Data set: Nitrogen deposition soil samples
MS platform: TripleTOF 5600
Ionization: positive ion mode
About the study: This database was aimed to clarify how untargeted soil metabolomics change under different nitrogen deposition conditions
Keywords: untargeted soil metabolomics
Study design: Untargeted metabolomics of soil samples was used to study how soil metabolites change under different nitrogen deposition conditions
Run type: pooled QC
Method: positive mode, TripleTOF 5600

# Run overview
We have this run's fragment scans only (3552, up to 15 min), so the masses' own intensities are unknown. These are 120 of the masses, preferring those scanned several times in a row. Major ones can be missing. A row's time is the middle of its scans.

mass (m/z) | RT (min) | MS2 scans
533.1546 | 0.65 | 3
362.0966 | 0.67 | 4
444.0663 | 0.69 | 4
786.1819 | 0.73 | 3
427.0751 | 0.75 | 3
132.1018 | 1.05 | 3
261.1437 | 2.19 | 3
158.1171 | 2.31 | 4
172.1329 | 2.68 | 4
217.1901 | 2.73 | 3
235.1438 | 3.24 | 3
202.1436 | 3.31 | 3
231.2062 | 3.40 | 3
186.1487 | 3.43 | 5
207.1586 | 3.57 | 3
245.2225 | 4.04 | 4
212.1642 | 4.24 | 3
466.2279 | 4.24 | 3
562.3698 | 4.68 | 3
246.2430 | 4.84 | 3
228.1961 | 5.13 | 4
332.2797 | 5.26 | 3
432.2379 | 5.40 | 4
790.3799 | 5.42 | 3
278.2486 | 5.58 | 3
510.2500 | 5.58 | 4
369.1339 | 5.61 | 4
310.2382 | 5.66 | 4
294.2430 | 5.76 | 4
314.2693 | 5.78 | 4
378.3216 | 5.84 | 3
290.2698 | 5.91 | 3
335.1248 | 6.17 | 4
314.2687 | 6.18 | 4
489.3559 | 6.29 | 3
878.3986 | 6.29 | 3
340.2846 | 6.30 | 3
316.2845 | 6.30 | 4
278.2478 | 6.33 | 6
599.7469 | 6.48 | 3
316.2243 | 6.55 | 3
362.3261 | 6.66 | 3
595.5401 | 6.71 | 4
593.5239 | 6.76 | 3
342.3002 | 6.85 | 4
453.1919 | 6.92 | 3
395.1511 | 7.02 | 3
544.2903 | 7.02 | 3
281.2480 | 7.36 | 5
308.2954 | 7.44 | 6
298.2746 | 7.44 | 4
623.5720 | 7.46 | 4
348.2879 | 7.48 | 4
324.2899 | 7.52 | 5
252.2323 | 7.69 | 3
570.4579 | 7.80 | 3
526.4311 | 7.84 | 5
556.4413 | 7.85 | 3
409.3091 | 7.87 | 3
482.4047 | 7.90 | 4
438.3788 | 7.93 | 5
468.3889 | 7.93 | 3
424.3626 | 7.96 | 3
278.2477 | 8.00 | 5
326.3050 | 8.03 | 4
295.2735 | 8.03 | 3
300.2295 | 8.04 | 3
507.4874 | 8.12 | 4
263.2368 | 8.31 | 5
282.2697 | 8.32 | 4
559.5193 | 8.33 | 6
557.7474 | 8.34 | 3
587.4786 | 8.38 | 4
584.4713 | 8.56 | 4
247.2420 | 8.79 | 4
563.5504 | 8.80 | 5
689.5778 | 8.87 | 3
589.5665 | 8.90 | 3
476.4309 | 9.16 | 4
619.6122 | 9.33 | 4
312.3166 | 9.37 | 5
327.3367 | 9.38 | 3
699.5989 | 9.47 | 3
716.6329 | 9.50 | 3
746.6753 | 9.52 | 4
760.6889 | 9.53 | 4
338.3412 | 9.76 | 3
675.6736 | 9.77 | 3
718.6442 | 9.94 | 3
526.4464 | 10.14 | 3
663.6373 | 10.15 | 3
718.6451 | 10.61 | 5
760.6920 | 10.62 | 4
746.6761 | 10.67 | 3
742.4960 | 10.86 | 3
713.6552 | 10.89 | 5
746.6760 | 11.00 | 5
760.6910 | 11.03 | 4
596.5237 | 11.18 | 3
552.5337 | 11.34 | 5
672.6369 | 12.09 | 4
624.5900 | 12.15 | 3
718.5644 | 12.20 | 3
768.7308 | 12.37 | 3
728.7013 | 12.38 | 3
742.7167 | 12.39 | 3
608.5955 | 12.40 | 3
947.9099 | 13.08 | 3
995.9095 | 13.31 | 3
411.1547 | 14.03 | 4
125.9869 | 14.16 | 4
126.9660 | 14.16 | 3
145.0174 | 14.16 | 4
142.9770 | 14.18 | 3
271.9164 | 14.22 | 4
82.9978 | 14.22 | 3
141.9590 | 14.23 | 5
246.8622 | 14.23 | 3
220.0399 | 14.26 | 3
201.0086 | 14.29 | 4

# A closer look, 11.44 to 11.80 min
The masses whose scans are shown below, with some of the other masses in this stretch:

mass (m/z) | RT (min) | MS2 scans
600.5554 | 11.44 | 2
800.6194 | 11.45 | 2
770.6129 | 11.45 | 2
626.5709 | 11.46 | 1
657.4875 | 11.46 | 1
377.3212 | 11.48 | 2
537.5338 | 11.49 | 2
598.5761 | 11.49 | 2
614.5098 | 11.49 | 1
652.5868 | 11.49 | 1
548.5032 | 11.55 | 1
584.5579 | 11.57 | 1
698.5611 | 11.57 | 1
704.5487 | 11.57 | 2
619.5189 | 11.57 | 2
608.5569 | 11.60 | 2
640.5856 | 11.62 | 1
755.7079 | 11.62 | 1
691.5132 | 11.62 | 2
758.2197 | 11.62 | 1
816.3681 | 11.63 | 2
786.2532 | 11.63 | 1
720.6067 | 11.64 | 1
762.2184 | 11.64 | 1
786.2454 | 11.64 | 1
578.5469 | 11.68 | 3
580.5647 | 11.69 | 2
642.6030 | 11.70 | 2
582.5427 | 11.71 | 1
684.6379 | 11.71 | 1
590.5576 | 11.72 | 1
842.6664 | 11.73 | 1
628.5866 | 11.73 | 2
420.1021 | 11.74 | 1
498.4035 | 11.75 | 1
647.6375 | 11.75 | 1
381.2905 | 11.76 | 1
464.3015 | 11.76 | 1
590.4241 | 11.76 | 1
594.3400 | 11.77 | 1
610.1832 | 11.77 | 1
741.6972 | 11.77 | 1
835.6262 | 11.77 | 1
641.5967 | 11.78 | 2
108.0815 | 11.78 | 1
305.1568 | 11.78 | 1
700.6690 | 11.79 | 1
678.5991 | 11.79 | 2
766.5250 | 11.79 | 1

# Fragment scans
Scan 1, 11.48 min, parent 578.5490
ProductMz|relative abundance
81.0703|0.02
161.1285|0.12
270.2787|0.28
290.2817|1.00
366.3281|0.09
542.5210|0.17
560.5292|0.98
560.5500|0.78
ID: Composition C37H72NO3+; not identified further. A better scan would help confirm this.

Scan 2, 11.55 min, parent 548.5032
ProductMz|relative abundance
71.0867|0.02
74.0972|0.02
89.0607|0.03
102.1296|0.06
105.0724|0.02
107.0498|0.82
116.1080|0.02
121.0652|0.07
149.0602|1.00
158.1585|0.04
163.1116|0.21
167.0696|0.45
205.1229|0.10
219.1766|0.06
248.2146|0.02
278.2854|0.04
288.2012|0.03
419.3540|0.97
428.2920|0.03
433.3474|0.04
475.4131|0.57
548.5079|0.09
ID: Likely Irganox 1076, CCCCCCCCCCCCCCCCCCOC(=O)CCc1cc(C(C)(C)C)c(O)c(C(C)(C)C)c1 or a close isomer (C35H62O3, [M+NH4]+). (p = 0.73). Class: Fatty Acyls.
Peak formulas, by exact mass: 107.0498 C7H7O+; 121.0652 C8H9O+; 149.0602 C9H9O2+; 163.1116 C11H15O+; 167.0696 C9H11O3+; 205.1229 C13H17O2+; 219.1766 C15H23O+; 278.2854 C19H36N+; 419.3540 C27H47O3+; 475.4131 C31H55O3+ loss of C4H11N; 548.5079 precursor

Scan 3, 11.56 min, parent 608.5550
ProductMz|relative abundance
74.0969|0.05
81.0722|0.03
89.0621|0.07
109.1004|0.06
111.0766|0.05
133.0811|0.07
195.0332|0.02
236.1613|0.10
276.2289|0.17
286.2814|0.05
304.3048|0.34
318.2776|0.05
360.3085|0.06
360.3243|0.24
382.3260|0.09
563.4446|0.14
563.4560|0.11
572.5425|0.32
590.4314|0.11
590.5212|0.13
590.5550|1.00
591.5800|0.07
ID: A weak lead: Cer 38:2;O3, C38H73NO4, [M+H]+. A better scan would help confirm this. (p = 0.67).
Peak formulas, by exact mass: 74.0969 C4H12N+; 109.1004 C8H13+; 318.2776 C21H36NO+; 360.3085 C20H42NO4+; 572.5425 C38H70NO2+ loss of 2 H2O; 590.5550 C38H72NO3+ loss of H2O

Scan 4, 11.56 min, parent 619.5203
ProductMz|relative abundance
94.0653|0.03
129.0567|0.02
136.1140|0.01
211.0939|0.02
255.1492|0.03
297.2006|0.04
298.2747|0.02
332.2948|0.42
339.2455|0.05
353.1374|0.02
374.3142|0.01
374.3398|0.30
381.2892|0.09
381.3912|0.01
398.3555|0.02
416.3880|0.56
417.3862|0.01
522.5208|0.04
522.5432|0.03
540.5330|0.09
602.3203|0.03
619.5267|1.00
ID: Likely formula C41H66N2O2 ([M+H]+, ion C41H67N2O2+). (p = 0.89). Class: Benzene and substituted derivatives.
Peak formulas, by exact mass: 94.0653 C6H8N+; 255.1492 C16H19N2O+; 332.2948 C22H38NO+; 339.2455 C22H31N2O+; 374.3398 C25H44NO+; 381.2892 C25H37N2O+; 416.3880 C28H50NO+; 619.5267 precursor
Ranked candidates for C41H66N2O2 [M+H]+: CCCCCCCCCCCCCCCC(=O)N(C(=O)Nc1c(C(C)C)cccc1C(C)C)c1c(C(C)C)cccc1C(C)C (in silico) 16%; something else 84%

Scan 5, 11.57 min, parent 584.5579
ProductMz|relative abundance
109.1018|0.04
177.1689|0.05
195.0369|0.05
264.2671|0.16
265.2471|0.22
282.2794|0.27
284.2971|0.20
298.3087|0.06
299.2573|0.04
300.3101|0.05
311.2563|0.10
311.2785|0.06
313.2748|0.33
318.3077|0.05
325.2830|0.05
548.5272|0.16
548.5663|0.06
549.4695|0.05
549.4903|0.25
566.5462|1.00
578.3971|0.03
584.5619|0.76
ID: Likely formula C36H73NO4 ([M+H]+, ion C36H74NO4+). (p = 0.97). Class: Sphingolipids.
Peak formulas, by exact mass: 109.1018 C8H13+; 264.2671 C18H34N+; 282.2794 C18H36NO+; 284.2971 C18H38NO+; 298.3087 C19H40NO+; 311.2563 C19H35O3+; 313.2748 C19H37O3+; 566.5462 C36H72NO3+ loss of H2O; 584.5619 precursor

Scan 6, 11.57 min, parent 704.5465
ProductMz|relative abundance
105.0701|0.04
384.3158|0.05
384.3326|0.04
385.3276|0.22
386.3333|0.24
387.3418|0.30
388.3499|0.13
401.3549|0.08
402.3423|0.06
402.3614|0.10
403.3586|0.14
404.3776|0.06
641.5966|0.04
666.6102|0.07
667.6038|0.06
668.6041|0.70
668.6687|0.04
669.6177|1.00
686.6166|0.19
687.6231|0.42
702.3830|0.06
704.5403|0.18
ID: Tentative composition C40H75NNaO7+. Another ion of the same compound would help confirm this.

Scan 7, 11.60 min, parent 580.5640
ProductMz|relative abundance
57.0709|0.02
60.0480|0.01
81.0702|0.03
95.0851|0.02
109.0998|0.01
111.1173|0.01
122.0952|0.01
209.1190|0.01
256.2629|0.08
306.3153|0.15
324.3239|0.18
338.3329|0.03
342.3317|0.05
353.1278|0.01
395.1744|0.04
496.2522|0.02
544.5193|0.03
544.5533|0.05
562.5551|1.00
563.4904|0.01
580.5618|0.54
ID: A weak lead: Cer 37:1;O2, C37H73NO3, [M+H]+. (p = 0.54).
Peak formulas, by exact mass: 256.2629 C16H34NO+; 306.3153 C21H40N+; 324.3239 C21H42NO+; 562.5551 C37H72NO2+ loss of H2O; 580.5618 precursor

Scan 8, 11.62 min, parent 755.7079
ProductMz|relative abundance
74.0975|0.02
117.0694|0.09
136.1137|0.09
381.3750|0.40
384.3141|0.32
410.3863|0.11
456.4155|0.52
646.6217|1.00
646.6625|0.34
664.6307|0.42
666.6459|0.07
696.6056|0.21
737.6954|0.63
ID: Losses from the precursor: H2O to 737.6954. Fragments with one fitting formula: 136.1137 C9H14N+. No confident formula. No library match.

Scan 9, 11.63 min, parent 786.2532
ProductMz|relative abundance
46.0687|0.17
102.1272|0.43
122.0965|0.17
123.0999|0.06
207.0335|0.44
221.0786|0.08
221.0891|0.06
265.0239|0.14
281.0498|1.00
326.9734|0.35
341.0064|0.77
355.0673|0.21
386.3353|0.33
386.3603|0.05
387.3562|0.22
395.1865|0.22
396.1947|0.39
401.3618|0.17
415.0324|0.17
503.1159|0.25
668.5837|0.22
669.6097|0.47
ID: Fragments with one fitting formula: 122.0965 C8H12N+, 102.1272 C6H16N+. No confident formula. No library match.

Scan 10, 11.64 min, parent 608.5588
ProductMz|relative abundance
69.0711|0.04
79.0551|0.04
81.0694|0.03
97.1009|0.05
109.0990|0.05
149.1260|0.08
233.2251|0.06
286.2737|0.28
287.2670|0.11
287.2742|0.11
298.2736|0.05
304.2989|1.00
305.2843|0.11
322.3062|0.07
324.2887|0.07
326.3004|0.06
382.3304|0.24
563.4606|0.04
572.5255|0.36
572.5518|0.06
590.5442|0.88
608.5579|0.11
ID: Likely the lipid Cer 38:2;O3 (C38H73NO4, [M+H]+). (p = 0.82).
Peak formulas, by exact mass: 69.0711 C5H9+; 97.1009 C7H13+; 233.2251 C17H29+; 286.2737 C17H36NO2+; 298.2736 C18H36NO2+; 304.2989 C21H38N+; 305.2843 C21H37O+; 324.2887 C20H38NO2+; 382.3304 C23H44NO3+; 608.5579 precursor

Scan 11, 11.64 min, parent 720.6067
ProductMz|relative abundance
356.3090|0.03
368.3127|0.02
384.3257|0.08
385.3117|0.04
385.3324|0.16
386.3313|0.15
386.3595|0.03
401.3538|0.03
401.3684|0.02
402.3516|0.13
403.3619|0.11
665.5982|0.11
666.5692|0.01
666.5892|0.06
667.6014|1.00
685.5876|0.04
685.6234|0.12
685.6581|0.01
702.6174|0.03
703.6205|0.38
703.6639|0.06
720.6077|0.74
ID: Tentative composition C42H83NNaO6+. Another ion of the same compound would help confirm this. Some main peaks are unassigned, so the spectrum may be mixed.

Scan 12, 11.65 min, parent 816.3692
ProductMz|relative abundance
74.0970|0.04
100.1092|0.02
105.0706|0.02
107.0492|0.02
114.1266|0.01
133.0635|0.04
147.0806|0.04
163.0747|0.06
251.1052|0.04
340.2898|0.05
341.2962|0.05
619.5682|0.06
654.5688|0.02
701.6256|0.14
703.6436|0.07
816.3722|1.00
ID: Fragments with one fitting formula: 114.1266 C7H16N+, 105.0706 C8H9+, 74.0970 C4H12N+. No confident formula. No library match.

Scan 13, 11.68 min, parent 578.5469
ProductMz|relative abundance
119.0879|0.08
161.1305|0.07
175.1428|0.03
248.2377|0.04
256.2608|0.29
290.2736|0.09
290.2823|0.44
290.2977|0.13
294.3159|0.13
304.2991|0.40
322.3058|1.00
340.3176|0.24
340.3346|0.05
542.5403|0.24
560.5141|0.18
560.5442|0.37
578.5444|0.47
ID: Composition C37H72NO3+; not identified further.

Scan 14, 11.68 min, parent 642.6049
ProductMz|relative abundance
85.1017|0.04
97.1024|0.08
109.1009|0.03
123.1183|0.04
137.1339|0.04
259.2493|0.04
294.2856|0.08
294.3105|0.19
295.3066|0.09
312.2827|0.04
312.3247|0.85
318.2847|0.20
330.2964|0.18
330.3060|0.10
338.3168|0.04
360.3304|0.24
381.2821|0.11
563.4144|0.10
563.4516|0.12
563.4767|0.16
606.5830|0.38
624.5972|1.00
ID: Likely formula C39H79NO5 ([M+H]+, ion C39H80NO5+). (p = 0.92). Class: Sphingolipids. A better scan would help confirm this.
Peak formulas, by exact mass: 85.1017 C6H13+; 97.1024 C7H13+; 312.3247 C20H42NO+; 606.5830 C39H76NO3+ loss of 2 H2O; 624.5972 C39H78NO4+ loss of H2O

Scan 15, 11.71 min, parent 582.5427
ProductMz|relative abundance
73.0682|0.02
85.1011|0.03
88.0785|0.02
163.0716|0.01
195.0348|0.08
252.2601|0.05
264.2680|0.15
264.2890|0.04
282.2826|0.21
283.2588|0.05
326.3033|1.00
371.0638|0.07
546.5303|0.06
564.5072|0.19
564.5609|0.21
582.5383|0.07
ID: Likely the lipid Cer 36:1;O3 (C36H71NO4, [M+H]+). A better scan would help confirm this. (p = 0.75).
Peak formulas, by exact mass: 264.2680 C18H34N+; 326.3033 C20H40NO2+

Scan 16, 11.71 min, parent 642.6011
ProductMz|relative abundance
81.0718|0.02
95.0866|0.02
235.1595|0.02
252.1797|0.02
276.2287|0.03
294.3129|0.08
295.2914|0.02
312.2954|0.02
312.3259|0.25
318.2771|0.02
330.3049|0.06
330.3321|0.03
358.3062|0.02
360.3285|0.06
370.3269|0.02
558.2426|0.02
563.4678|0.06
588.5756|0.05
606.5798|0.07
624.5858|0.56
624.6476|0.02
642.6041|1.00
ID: Composition C39H80NO5+; not identified further. A better scan would help confirm this.

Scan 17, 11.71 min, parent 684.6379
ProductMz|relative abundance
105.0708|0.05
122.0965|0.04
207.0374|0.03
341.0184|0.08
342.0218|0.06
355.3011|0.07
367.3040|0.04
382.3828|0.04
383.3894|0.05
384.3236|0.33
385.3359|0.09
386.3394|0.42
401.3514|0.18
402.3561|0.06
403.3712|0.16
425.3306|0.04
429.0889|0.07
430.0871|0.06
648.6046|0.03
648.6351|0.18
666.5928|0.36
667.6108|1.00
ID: Losses from the precursor: NH3 to 667.6108. Fragments with one fitting formula: 105.0708 C8H9+. No confident formula. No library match.

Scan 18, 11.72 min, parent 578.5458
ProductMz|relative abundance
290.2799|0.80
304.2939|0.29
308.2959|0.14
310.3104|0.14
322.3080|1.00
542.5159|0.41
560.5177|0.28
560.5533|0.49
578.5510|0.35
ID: Likely formula C37H71NO3 ([M+H]+, ion C37H72NO3+).

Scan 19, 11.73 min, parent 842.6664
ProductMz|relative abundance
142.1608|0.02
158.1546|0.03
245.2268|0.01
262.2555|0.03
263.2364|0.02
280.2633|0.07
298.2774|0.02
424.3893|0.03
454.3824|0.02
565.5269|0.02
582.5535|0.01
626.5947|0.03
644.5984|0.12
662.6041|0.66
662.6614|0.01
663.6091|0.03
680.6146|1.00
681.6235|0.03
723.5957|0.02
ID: A weak lead: HexCer 42:2;O4, C48H91NO10, [M+H]+. (p = 0.54).
Peak formulas, by exact mass: 280.2633 C18H34NO+; 644.5984 C42H78NO3+; 662.6041 C42H80NO4+; 680.6146 C42H82NO5+

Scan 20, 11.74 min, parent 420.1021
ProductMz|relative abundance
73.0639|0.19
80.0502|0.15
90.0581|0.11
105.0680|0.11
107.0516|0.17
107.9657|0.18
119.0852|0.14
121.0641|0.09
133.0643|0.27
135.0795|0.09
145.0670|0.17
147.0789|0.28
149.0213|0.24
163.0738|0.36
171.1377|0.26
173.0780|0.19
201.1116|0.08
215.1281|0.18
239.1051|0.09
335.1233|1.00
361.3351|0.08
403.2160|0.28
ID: Tentative composition C19H16F6NO3+.

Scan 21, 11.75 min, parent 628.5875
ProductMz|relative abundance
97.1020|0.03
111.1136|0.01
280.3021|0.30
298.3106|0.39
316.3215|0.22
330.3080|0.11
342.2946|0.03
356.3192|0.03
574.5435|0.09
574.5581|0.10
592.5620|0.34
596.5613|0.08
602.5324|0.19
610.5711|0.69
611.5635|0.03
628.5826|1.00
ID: Composition C38H78NO5+; not identified further. (p = 1.00). Class: Sphingolipids.
Peak formulas, by exact mass: 280.3021 C19H38N+; 298.3106 C19H40NO+; 316.3215 C19H42NO2+; 356.3192 C21H42NO3+; 574.5435 C34H72NO5+ loss of C4H6; 574.5581 C38H72NO2+ loss of 3 H2O; 592.5620 C38H74NO3+ loss of 2 H2O; 596.5613 C37H74NO4+ loss of CH4O; 611.5635 C38H75O5+ loss of NH3; 628.5826 precursor

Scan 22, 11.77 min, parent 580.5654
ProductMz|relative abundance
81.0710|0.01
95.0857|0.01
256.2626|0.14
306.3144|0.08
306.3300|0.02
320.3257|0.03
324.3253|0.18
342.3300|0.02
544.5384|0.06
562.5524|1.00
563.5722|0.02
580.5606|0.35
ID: A weak lead: Cer 37:1;O2, C37H73NO3, [M+H]+. (p = 0.54).
Peak formulas, by exact mass: 256.2626 C16H34NO+; 306.3144 C21H40N+; 324.3253 C21H42NO+; 562.5524 C37H72NO2+ loss of H2O; 580.5606 precursor

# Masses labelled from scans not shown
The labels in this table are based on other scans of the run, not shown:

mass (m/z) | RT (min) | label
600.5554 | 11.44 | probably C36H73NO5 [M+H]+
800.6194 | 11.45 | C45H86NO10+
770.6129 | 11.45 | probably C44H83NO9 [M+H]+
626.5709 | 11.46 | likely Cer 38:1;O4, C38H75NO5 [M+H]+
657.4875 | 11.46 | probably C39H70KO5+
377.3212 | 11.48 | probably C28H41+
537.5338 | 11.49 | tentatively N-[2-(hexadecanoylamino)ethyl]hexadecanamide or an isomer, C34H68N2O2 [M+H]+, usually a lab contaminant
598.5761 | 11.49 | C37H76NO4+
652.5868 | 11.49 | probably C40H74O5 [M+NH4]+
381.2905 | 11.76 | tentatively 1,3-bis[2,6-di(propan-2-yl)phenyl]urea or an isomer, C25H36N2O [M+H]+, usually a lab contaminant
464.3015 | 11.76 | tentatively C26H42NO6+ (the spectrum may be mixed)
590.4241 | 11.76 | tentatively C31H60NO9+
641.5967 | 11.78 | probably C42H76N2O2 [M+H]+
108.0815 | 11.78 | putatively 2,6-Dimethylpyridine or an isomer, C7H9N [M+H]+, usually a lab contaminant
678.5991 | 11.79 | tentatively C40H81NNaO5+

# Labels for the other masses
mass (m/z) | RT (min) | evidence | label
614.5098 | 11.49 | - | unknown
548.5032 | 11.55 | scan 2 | likely Irganox 1076 or an isomer, C35H62O3 [M+NH4]+, usually a lab contaminant
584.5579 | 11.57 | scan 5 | probably C36H73NO4 [M+H]+
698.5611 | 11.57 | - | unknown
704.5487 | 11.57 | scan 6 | tentatively C40H75NNaO7+
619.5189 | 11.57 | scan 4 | probably C41H66N2O2 [M+H]+
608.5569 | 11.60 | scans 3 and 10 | likely Cer 38:2;O3, C38H73NO4 [M+H]+
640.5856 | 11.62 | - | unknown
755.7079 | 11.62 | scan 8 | unknown
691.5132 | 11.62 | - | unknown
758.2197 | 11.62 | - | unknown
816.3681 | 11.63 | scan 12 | unknown
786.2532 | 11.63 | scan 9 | unknown
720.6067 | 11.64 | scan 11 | tentatively C42H83NNaO6+ (the spectrum may be mixed)
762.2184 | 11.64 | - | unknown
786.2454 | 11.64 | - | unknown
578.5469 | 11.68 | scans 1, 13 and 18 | probably C37H71NO3 [M+H]+
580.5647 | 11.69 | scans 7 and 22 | tentatively Cer 37:1;O2, C37H73NO3 [M+H]+
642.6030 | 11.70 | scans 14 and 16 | probably C39H79NO5 [M+H]+
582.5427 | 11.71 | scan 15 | likely Cer 36:1;O3, C36H71NO4 [M+H]+
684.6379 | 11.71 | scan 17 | unknown
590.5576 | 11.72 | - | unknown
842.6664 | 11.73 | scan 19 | tentatively HexCer 42:2;O4, C48H91NO10 [M+H]+
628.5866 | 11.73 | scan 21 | C38H78NO5+
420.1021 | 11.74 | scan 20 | tentatively C19H16F6NO3+
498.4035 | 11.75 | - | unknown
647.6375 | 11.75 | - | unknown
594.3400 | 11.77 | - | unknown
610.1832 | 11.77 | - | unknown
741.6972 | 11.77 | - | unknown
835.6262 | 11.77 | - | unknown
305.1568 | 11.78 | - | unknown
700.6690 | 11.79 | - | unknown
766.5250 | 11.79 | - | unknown